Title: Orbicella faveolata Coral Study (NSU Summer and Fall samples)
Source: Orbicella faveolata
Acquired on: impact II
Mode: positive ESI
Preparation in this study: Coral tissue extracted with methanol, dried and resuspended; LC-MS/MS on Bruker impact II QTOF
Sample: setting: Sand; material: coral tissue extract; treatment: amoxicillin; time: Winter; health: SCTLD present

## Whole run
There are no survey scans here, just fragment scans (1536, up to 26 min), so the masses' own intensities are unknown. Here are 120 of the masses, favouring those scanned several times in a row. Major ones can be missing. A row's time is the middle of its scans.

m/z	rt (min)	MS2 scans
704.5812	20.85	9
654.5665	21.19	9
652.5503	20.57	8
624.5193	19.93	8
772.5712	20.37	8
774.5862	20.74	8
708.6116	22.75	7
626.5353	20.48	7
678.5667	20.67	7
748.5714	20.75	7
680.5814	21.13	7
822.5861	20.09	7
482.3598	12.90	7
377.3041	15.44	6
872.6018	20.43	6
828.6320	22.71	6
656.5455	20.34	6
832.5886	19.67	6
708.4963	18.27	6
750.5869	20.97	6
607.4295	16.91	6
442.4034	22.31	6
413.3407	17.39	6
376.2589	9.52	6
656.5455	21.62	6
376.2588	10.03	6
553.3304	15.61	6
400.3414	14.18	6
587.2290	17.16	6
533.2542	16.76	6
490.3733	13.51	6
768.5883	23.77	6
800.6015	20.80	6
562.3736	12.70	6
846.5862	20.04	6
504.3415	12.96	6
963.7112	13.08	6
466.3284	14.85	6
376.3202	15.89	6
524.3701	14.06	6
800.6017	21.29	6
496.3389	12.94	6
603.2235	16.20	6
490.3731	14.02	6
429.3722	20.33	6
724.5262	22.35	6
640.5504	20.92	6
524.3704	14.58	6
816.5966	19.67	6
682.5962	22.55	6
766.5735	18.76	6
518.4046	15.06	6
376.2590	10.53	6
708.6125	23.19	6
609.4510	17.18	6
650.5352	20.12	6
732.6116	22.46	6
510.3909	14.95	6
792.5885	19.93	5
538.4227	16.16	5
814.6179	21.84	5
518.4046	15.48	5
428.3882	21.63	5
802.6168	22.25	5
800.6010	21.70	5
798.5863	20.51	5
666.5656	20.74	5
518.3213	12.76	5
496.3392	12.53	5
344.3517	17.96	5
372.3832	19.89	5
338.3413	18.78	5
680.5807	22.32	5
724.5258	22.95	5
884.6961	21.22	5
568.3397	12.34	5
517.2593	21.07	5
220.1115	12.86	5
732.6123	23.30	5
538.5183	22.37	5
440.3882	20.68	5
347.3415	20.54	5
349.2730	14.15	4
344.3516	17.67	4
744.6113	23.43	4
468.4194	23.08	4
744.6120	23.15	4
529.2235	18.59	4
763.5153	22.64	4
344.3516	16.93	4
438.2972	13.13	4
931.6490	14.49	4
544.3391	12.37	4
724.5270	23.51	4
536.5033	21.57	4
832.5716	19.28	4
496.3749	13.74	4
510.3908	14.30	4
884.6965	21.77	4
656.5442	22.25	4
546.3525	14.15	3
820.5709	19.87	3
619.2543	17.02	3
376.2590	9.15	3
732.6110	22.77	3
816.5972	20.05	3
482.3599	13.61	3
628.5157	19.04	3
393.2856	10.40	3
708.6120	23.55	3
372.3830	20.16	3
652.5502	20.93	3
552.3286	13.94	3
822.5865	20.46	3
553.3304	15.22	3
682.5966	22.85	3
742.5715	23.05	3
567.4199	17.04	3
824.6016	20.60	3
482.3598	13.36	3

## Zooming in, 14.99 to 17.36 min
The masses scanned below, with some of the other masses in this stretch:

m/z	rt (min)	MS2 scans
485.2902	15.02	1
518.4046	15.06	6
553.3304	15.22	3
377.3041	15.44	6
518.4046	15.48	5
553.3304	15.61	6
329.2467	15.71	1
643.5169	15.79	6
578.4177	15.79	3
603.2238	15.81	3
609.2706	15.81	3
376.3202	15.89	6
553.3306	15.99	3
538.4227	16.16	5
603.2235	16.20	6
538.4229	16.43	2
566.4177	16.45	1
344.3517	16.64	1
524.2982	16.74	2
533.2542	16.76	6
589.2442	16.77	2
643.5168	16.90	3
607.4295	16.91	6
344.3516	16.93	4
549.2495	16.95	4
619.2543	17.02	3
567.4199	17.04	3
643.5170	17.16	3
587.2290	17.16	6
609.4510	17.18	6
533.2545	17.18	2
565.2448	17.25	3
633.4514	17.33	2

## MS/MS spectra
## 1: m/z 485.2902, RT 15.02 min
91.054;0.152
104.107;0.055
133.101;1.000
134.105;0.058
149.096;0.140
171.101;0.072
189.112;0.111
Likely CCCc1ccc(C2OC(C(O)CO)C3OC(c4ccc(CCC)cc4)OC(CCC)C3O2)cc1 (C29H40O6, [M+H]+). (p = 0.73).
Peak assignments:
91.054: C7H7+ benzyl/tropylium
133.101: C10H13+
149.096: C10H13O+
171.101: C9H15O3+
189.112: C9H17O4+
Chance of each structure for C29H40O6 [M+H]+:
73% CCCc1ccc(C2OC(C(O)CO)C3OC(c4ccc(CCC)cc4)OC(CCC)C3O2)cc1
27% other

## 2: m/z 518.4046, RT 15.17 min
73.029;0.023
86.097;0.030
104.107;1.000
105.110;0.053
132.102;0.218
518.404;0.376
Tentatively LDGCC 18:0, CCCCCCCCCCCCCCCCCC(=O)OCC(O)COC(OCC[N+](C)(C)C)C(=O)[O-] or a related isomer (C28H55NO7, [M+H]+). (p = 0.63).
Peak assignments:
104.107: C5H14NO+
132.102: C6H14NO2+
518.404: precursor

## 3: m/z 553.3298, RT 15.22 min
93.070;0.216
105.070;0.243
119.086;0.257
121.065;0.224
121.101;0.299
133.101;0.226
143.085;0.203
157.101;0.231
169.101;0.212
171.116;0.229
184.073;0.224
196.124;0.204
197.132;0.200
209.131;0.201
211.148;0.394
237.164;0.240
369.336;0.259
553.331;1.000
Ranked ion formulas (unconfirmed): C29H49N2O6S+, score 0.32. Low-mass fragments fit 171.116 C13H15+, 169.101 C13H13+, 157.101 C12H13+, 143.085 C11H11+, 133.101 C10H13+, 121.101 C9H13+, 121.065 C8H9O+, 119.086 C9H11+, 105.070 C8H9+, 93.070 C7H9+.

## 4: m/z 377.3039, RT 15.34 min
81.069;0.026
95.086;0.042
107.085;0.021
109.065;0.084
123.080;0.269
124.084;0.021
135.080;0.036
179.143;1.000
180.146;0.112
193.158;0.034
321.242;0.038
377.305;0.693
C24H41O3+; most likely C24H40O3 as [M+H]+. No structure assigned. (p = 0.84).
Peak assignments:
95.086: C7H11+
109.065: C7H9O+
123.080: C8H11O+
179.143: C12H19O+
377.305: precursor
Chance of each structure for C24H40O3 [M+H]+:
14% CCCCCc1oc(C=CCCCCCCCCCCC(=O)O)c(C)c1C (in silico)
86% other

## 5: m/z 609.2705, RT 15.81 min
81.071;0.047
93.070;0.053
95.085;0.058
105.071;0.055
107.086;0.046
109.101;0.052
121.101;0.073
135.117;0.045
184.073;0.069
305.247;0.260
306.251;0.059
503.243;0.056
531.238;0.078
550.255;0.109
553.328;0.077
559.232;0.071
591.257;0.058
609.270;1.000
Best ion formula, uncertain: C35H37N4O6+. (p = 0.69).
Peak assignments:
93.070: C7H9+
95.085: C7H11+
105.071: C8H9+
107.086: C8H11+
109.101: C8H13+
121.101: C9H13+
135.117: C10H15+
531.238: C33H31N4O3+ (loss of C2H6O3)
550.255: C33H34N4O4+•
559.232: C34H31N4O4+
609.270: precursor

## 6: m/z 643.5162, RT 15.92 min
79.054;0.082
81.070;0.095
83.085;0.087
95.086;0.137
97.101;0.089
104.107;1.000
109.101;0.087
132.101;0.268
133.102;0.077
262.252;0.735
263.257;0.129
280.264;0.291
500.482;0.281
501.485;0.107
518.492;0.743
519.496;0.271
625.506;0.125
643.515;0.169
Tentatively CCCCCCCCCC=CCCC=CC(O)C(COP(=O)(O)CCN)NC(=O)CCCCCCCCCCCCCCC or a related isomer (C36H71N2O5P, [M+H]+). (p = 0.65).
Peak assignments:
79.054: C6H7+
81.070: C6H9+
83.085: C6H11+
95.086: C7H11+
97.101: C7H13+
104.107: C5H14NO+
109.101: C8H13+
132.101: C6H14NO2+
133.102: C10H13+
262.252: C18H32N+
280.264: C18H34NO+
500.482: C34H62NO+
518.492: C34H64NO2+
625.506: C36H70N2O4P+ (loss of H2O)
643.515: precursor

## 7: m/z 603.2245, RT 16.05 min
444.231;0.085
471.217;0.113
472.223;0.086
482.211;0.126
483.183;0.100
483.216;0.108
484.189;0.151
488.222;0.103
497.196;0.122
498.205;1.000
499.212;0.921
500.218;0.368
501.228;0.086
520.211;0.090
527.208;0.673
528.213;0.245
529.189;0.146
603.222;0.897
Best ion formula, uncertain: C35H31N4O6+. (p = 0.57).
Peak assignments:
482.211: C34H28NO2+
488.222: C33H30NO3+
498.205: C34H28NO3+
501.228: C32H29N4O2+
527.208: C33H27N4O3+ (loss of C2H4O3)
529.189: C32H25N4O4+ (loss of C3H6O2)
603.222: precursor
Chance of each structure for C35H30N4O6 [M+H]+:
46% C=CC1=C(C)C2=NC1=CC1=C(C)C3=C(O)C(O)(C(=O)OC)C(=C4N=C(C=c5[nH]c(c(C=C)c5C)=C2)C(C)=C4C=CC(=O)O)C3=N1
54% other

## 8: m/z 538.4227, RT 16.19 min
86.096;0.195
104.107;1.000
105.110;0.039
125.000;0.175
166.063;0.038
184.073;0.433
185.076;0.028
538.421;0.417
C28H61NO6P+; most likely C28H60NO6P as [M+H]+. No structure assigned. (p = 0.88).
Peak assignments:
86.096: C5H12N+
104.107: C5H14NO+
125.000: C2H6O4P+
538.421: precursor

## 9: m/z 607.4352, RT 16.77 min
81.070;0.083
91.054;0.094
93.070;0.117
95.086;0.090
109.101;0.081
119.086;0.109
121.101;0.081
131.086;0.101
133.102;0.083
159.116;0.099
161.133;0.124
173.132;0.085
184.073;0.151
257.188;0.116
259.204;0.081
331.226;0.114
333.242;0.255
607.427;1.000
Low-mass fragments fit 173.132 C13H17+, 161.133 C12H17+, 159.116 C12H15+, 133.102 C10H13+, 131.086 C10H11+, 121.101 C9H13+, 119.086 C9H11+, 109.101 C8H13+, 95.086 C7H11+, 93.070 C7H9+, 91.054 C7H7+, 81.070 C6H9+.

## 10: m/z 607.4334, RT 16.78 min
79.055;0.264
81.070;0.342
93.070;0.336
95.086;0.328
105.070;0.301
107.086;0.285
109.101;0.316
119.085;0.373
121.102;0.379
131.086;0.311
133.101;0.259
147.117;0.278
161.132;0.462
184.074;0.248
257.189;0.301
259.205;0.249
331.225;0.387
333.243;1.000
Best ion formula, uncertain: C39H59O5+.
Peak assignments:
79.055: C6H7+
81.070: C6H9+
93.070: C7H9+
95.086: C7H11+
105.070: C8H9+
107.086: C8H11+
109.101: C8H13+
119.085: C9H11+
121.102: C9H13+
131.086: C10H11+
133.101: C10H13+
147.117: C11H15+
161.132: C12H17+
259.205: C18H27O+
333.243: C21H33O3+

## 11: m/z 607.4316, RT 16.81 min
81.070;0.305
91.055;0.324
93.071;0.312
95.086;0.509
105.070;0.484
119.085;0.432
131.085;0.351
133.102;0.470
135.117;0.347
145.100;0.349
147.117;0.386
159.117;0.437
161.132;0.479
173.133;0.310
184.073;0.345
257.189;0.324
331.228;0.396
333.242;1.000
Ranked ion formulas (unconfirmed): C32H64O8P+, score 0.58; C34H59N2O7+, score 0.23. The first would be C32H63O8P as [M+H]+. If C32H64O8P+: peaks explained: 333.242 C21H33O3+, 331.228 C21H31O3+, 257.189 C18H25O+, 173.133 C13H17+, 161.132 C12H17+, 159.117 C12H15+, 147.117 C11H15+, 145.100 C11H13+, 135.117 C10H15+, 133.102 C10H13+, 131.085 C10H11+, 119.085 C9H11+, 105.070 C8H9+, 95.086 C7H11+, 93.071 C7H9+, 91.055 C7H7+, 81.070 C6H9+.

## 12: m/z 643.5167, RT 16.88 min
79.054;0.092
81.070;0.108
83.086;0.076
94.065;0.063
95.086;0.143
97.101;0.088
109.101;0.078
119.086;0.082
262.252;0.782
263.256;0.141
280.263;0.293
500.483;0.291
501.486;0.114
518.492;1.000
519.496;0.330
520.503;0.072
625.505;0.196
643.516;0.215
Best ion formula, uncertain: C36H72N2O5P+. (p = 0.73).
Peak assignments:
79.054: C6H7+
81.070: C6H9+
83.086: C6H11+
94.065: C6H8N+
95.086: C7H11+
97.101: C7H13+
109.101: C8H13+
119.086: C9H11+
262.252: C18H32N+
280.263: C18H34NO+
500.483: C34H62NO+
518.492: C34H64NO2+
625.505: C36H70N2O4P+ (loss of H2O)
643.516: precursor
Chance of each structure for C36H71N2O5P [M+H]+:
57% CCCCCCCCCC=CCCC=CC(O)C(COP(=O)(O)CCN)NC(=O)CCCCCCCCCCCCCCC
43% other

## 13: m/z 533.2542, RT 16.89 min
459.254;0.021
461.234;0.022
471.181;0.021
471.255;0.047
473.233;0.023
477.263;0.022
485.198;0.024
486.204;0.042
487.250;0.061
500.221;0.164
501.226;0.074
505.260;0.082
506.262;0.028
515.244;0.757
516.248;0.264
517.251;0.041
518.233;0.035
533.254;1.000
C33H33N4O3+; most likely C33H32N4O3 as [M+H]+. No structure assigned. (p = 0.77). Likely class: Tetrapyrroles and derivatives.
Peak assignments:
471.255: C32H31N4+ (loss of CH2O3)
487.250: C32H31N4O+ (loss of CH2O2)
500.221: C32H28N4O2+•
505.260: C32H33N4O2+ (loss of CO)
515.244: C33H31N4O2+ (loss of H2O)
533.254: precursor

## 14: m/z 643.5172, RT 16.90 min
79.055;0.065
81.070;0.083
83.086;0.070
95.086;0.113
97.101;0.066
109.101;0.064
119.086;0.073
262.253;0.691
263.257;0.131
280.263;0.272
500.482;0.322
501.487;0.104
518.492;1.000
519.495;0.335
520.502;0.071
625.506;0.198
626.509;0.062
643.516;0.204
C36H72N2O5P+; most likely C36H71N2O5P as [M+H]+. No structure assigned. (p = 0.70).
Peak assignments:
79.055: C6H7+
81.070: C6H9+
83.086: C6H11+
95.086: C7H11+
97.101: C7H13+
109.101: C8H13+
119.086: C9H11+
262.253: C18H32N+
280.263: C18H34NO+
500.482: C34H62NO+
518.492: C34H64NO2+
625.506: C36H70N2O4P+ (loss of H2O)
643.516: precursor
Chance of each structure for C36H71N2O5P [M+H]+:
57% CCCCCCCCCC=CCCC=CC(O)C(COP(=O)(O)CCN)NC(=O)CCCCCCCCCCCCCCC
43% other

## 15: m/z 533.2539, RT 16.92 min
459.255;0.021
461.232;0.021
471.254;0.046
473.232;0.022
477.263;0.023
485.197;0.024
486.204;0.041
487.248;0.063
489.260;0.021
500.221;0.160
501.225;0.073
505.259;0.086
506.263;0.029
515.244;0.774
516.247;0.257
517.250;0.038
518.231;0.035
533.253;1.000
C33H33N4O3+; most likely C33H32N4O3 as [M+H]+. No structure assigned. (p = 0.77). Likely class: Tetrapyrroles and derivatives.
Peak assignments:
471.254: C32H31N4+ (loss of CH2O3)
487.248: C32H31N4O+ (loss of CH2O2)
500.221: C32H28N4O2+•
505.259: C32H33N4O2+ (loss of CO)
515.244: C33H31N4O2+ (loss of H2O)
533.253: precursor

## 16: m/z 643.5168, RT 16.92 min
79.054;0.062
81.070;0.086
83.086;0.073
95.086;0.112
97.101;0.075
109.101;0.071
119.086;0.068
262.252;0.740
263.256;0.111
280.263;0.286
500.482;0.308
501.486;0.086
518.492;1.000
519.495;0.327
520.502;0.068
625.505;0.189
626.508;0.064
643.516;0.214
C36H72N2O5P+; most likely C36H71N2O5P as [M+H]+. No structure assigned. (p = 0.70).
Peak assignments:
79.054: C6H7+
81.070: C6H9+
83.086: C6H11+
95.086: C7H11+
97.101: C7H13+
109.101: C8H13+
119.086: C9H11+
262.252: C18H32N+
280.263: C18H34NO+
500.482: C34H62NO+
518.492: C34H64NO2+
625.505: C36H70N2O4P+ (loss of H2O)
643.516: precursor
Chance of each structure for C36H71N2O5P [M+H]+:
57% CCCCCCCCCC=CCCC=CC(O)C(COP(=O)(O)CCN)NC(=O)CCCCCCCCCCCCCCC
43% other

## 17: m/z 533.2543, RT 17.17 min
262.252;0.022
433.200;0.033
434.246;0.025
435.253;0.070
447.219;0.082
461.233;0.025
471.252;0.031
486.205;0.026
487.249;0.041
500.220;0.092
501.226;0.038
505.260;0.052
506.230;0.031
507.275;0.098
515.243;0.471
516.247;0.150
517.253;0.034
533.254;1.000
C33H33N4O3+; most likely C33H32N4O3 as [M+H]+. No structure assigned. (p = 0.75). Likely class: Tetrapyrroles and derivatives. A better scan would help confirm this.
Peak assignments:
435.253: C29H31N4+ (loss of C4H2O3)
447.219: C29H27N4O+ (loss of C4H6O2)
461.233: C30H29N4O+ (loss of C3H4O2)
487.249: C32H31N4O+ (loss of CH2O2)
500.220: C32H28N4O2+•
505.260: C32H33N4O2+ (loss of CO)
515.243: C33H31N4O2+ (loss of H2O)
533.254: precursor

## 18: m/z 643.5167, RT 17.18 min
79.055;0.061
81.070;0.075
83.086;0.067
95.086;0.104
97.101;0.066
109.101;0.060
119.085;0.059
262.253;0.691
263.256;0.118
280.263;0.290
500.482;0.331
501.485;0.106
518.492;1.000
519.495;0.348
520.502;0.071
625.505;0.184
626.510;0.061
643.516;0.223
C36H72N2O5P+; most likely C36H71N2O5P as [M+H]+. No structure assigned. (p = 0.70).
Peak assignments:
79.055: C6H7+
81.070: C6H9+
83.086: C6H11+
95.086: C7H11+
97.101: C7H13+
109.101: C8H13+
119.085: C9H11+
262.253: C18H32N+
280.263: C18H34NO+
500.482: C34H62NO+
518.492: C34H64NO2+
625.505: C36H70N2O4P+ (loss of H2O)
643.516: precursor
Chance of each structure for C36H71N2O5P [M+H]+:
57% CCCCCCCCCC=CCCC=CC(O)C(COP(=O)(O)CCN)NC(=O)CCCCCCCCCCCCCCC
43% other

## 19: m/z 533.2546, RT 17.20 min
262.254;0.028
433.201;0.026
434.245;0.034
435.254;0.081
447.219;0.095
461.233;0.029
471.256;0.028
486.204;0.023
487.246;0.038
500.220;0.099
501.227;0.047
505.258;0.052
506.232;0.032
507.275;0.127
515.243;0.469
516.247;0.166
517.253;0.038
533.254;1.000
C33H33N4O3+; most likely C33H32N4O3 as [M+H]+. No structure assigned. (p = 0.73). Likely class: Tetrapyrroles and derivatives. A better scan would help confirm this.
Peak assignments:
433.201: C28H25N4O+
435.254: C29H31N4+ (loss of C4H2O3)
447.219: C29H27N4O+ (loss of C4H6O2)
461.233: C30H29N4O+ (loss of C3H4O2)
471.256: C32H31N4+ (loss of CH2O3)
500.220: C32H28N4O2+•
501.227: C32H29N4O2+ (loss of CH4O)
505.258: C32H33N4O2+ (loss of CO)
515.243: C33H31N4O2+ (loss of H2O)
533.254: precursor

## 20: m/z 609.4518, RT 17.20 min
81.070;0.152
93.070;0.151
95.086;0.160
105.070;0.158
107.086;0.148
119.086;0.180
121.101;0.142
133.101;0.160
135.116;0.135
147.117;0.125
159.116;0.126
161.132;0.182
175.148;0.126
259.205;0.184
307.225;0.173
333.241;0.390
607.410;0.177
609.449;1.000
Best ion formula, uncertain: C39H61O5+.
Peak assignments:
81.070: C6H9+
93.070: C7H9+
95.086: C7H11+
105.070: C8H9+
107.086: C8H11+
119.086: C9H11+
121.101: C9H13+
133.101: C10H13+
135.116: C10H15+
147.117: C11H15+
159.116: C12H15+
161.132: C12H17+
175.148: C13H19+
259.205: C18H27O+
307.225: C19H31O3+
333.241: C21H33O3+
609.449: precursor

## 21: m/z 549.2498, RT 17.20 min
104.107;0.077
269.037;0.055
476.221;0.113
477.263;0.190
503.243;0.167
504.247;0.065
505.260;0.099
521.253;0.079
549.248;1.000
Best ion formula, uncertain: C33H33N4O4+. (p = 0.58).
Peak assignments:
104.107: C5H14NO+
476.221: C32H30NO3+ (loss of CH3N3O)
477.263: C31H33N4O+ (loss of C2O3)
503.243: C32H31N4O2+ (loss of CH2O2)
505.260: C32H33N4O2+ (loss of CO2)
521.253: C32H33N4O3+ (loss of CO)
549.248: precursor
Chance of each structure for C33H32N4O4 [M+H]+:
9% C=Cc1c(C)c2cc3nc4c5c6[nH]c(cc7nc(cc1[nH]2)C(C)=C7CC)c(C)c6C(=O)OC5(O)C(=O)CCC4C3C
5% C=CC1=C(C)c2cc3[nH]c(c4c5[nH]c(cc6nc(cc1n2)C(C)=C6CC)c(C)c5C(=O)OC4=O)C(CCC=O)C3C (in silico)
86% other

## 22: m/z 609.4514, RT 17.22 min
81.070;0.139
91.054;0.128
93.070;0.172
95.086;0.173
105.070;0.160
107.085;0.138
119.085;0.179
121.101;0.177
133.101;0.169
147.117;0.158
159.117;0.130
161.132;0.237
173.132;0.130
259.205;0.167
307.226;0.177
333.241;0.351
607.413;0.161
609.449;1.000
Best ion formula, uncertain: C39H61O5+.
Peak assignments:
81.070: C6H9+
91.054: C7H7+
93.070: C7H9+
95.086: C7H11+
105.070: C8H9+
107.085: C8H11+
119.085: C9H11+
121.101: C9H13+
133.101: C10H13+
147.117: C11H15+
159.117: C12H15+
161.132: C12H17+
173.132: C13H17+
259.205: C18H27O+
307.226: C19H31O3+
333.241: C21H33O3+
609.449: precursor

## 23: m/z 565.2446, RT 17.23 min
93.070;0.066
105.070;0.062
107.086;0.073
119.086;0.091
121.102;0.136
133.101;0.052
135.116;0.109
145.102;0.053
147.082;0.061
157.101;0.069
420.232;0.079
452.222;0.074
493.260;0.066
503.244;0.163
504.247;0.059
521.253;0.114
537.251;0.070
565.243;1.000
Losses from the precursor: CO to 537.251. Low-mass fragments fit 157.101 C12H13+, 135.116 C10H15+, 133.101 C10H13+, 121.102 C9H13+, 119.086 C9H11+, 107.086 C8H11+, 105.070 C8H9+, 93.070 C7H9+.

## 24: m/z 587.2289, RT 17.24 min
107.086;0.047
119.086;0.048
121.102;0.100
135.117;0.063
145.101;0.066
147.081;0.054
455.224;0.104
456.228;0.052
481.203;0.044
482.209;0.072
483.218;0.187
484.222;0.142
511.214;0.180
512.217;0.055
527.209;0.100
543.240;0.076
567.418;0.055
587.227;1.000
Best ion formula, uncertain: C35H31N4O5+. (p = 0.59).
Peak assignments:
107.086: C8H11+
119.086: C9H11+
121.102: C9H13+
135.117: C10H15+
145.101: C11H13+
147.081: C10H11O+
511.214: C33H27N4O2+ (loss of C2H4O3)
527.209: C33H27N4O3+ (loss of C2H4O2)
543.240: C34H31N4O3+ (loss of CO2)
587.227: precursor
Chance of each structure for C35H30N4O5 [M+H]+:
11% C=CC1=C(C)c2cc3[nH]c(cc4nc(c5c6[nH]c(cc1n2)c(C)c6C(=O)C5C(=O)OC)C(C=CC(=O)O)=C4C)c(C)c3C=C
4% C=CC1=C(C)c2cc3[nH]c(cc4nc(c5c6[nH]c(cc1n2)c(C)c6C(=O)C5C(=O)OC)C(C=CC1OO1)=C4C)c(C)c3C=C
85% other

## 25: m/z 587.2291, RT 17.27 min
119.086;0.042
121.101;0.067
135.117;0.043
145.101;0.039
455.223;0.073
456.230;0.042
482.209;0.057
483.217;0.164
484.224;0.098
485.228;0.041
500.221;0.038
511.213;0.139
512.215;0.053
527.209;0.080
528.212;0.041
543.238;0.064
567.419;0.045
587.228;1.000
Best ion formula, uncertain: C35H31N4O5+. (p = 0.59).
Peak assignments:
119.086: C9H11+
121.101: C9H13+
135.117: C10H15+
145.101: C11H13+
500.221: C34H30NO3+ (loss of CHN3O2)
511.213: C33H27N4O2+ (loss of C2H4O3)
527.209: C33H27N4O3+ (loss of C2H4O2)
543.238: C34H31N4O3+ (loss of CO2)
587.228: precursor
Chance of each structure for C35H30N4O5 [M+H]+:
11% C=CC1=C(C)c2cc3[nH]c(cc4nc(c5c6[nH]c(cc1n2)c(C)c6C(=O)C5C(=O)OC)C(C=CC(=O)O)=C4C)c(C)c3C=C
4% C=CC1=C(C)c2cc3[nH]c(cc4nc(c5c6[nH]c(cc1n2)c(C)c6C(=O)C5C(=O)OC)C(C=CC1OO1)=C4C)c(C)c3C=C
85% other

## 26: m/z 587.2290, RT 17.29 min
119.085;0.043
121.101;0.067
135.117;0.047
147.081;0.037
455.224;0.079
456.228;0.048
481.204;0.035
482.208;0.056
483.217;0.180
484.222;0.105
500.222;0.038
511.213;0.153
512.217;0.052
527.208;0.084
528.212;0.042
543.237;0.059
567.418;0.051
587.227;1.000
Best ion formula, uncertain: C35H31N4O5+. (p = 0.59).
Peak assignments:
119.085: C9H11+
121.101: C9H13+
135.117: C10H15+
147.081: C10H11O+
482.208: C29H28N3O4+
500.222: C34H30NO3+ (loss of CHN3O2)
511.213: C33H27N4O2+ (loss of C2H4O3)
527.208: C33H27N4O3+ (loss of C2H4O2)
543.237: C34H31N4O3+ (loss of CO2)
587.227: precursor
Chance of each structure for C35H30N4O5 [M+H]+:
11% C=CC1=C(C)c2cc3[nH]c(cc4nc(c5c6[nH]c(cc1n2)c(C)c6C(=O)C5C(=O)OC)C(C=CC(=O)O)=C4C)c(C)c3C=C
4% C=CC1=C(C)c2cc3[nH]c(cc4nc(c5c6[nH]c(cc1n2)c(C)c6C(=O)C5C(=O)OC)C(C=CC1OO1)=C4C)c(C)c3C=C
85% other

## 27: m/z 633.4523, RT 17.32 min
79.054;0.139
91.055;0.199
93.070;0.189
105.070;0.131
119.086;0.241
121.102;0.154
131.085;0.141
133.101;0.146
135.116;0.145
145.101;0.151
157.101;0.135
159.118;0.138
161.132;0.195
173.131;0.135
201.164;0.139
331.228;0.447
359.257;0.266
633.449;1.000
Best ion formula, uncertain: C41H61O5+.
Peak assignments:
79.054: C6H7+
91.055: C7H7+
93.070: C7H9+
105.070: C8H9+
119.086: C9H11+
121.102: C9H13+
131.085: C10H11+
133.101: C10H13+
135.116: C10H15+
145.101: C11H13+
157.101: C12H13+
159.118: C12H15+
161.132: C12H17+
201.164: C15H21+
331.228: C21H31O3+
359.257: C23H35O3+
633.449: precursor

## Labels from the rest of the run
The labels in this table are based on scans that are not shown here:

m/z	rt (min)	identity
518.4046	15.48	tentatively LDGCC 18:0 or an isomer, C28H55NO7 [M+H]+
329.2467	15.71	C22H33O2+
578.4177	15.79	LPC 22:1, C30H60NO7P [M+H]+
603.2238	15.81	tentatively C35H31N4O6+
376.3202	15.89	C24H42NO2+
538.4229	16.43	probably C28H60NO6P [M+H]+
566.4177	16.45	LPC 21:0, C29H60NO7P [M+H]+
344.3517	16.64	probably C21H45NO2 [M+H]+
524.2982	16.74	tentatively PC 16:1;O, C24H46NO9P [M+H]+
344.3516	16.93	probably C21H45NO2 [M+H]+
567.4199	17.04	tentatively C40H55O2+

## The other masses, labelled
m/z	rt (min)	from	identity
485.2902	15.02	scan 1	likely CCCc1ccc(C2OC(C(O)CO)C3OC(c4ccc(CCC)cc4)OC(CCC)C3O2)cc1, C29H40O6 [M+H]+
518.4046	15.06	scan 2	tentatively LDGCC 18:0 or an isomer, C28H55NO7 [M+H]+
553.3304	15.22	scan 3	no label
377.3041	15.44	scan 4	probably C24H40O3 [M+H]+
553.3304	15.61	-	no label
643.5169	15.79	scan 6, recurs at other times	tentatively CCCCCCCCCC=CCCC=CC(O)C(COP(=O)(O)CCN)NC(=O)CCCCCCCCCCCCCCC or an isomer, C36H71N2O5P [M+H]+ (perhaps background, or a peak's tail)
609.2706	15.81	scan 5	tentatively C35H37N4O6+
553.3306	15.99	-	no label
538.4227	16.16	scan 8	probably C28H60NO6P [M+H]+
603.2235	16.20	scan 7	tentatively C35H31N4O6+
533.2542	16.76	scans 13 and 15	probably C33H32N4O3 [M+H]+
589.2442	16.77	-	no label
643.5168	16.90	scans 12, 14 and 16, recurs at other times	probably C36H71N2O5P [M+H]+ (perhaps background, or a peak's tail)
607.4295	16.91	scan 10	tentatively C39H59O5+
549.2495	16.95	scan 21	tentatively C33H33N4O4+
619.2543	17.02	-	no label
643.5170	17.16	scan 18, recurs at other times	probably C36H71N2O5P [M+H]+ (perhaps background, or a peak's tail)
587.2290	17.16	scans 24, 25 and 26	tentatively C35H31N4O5+
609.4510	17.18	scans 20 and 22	tentatively C39H61O5+
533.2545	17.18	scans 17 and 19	probably C33H32N4O3 [M+H]+
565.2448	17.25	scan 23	no label
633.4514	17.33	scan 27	tentatively C41H61O5+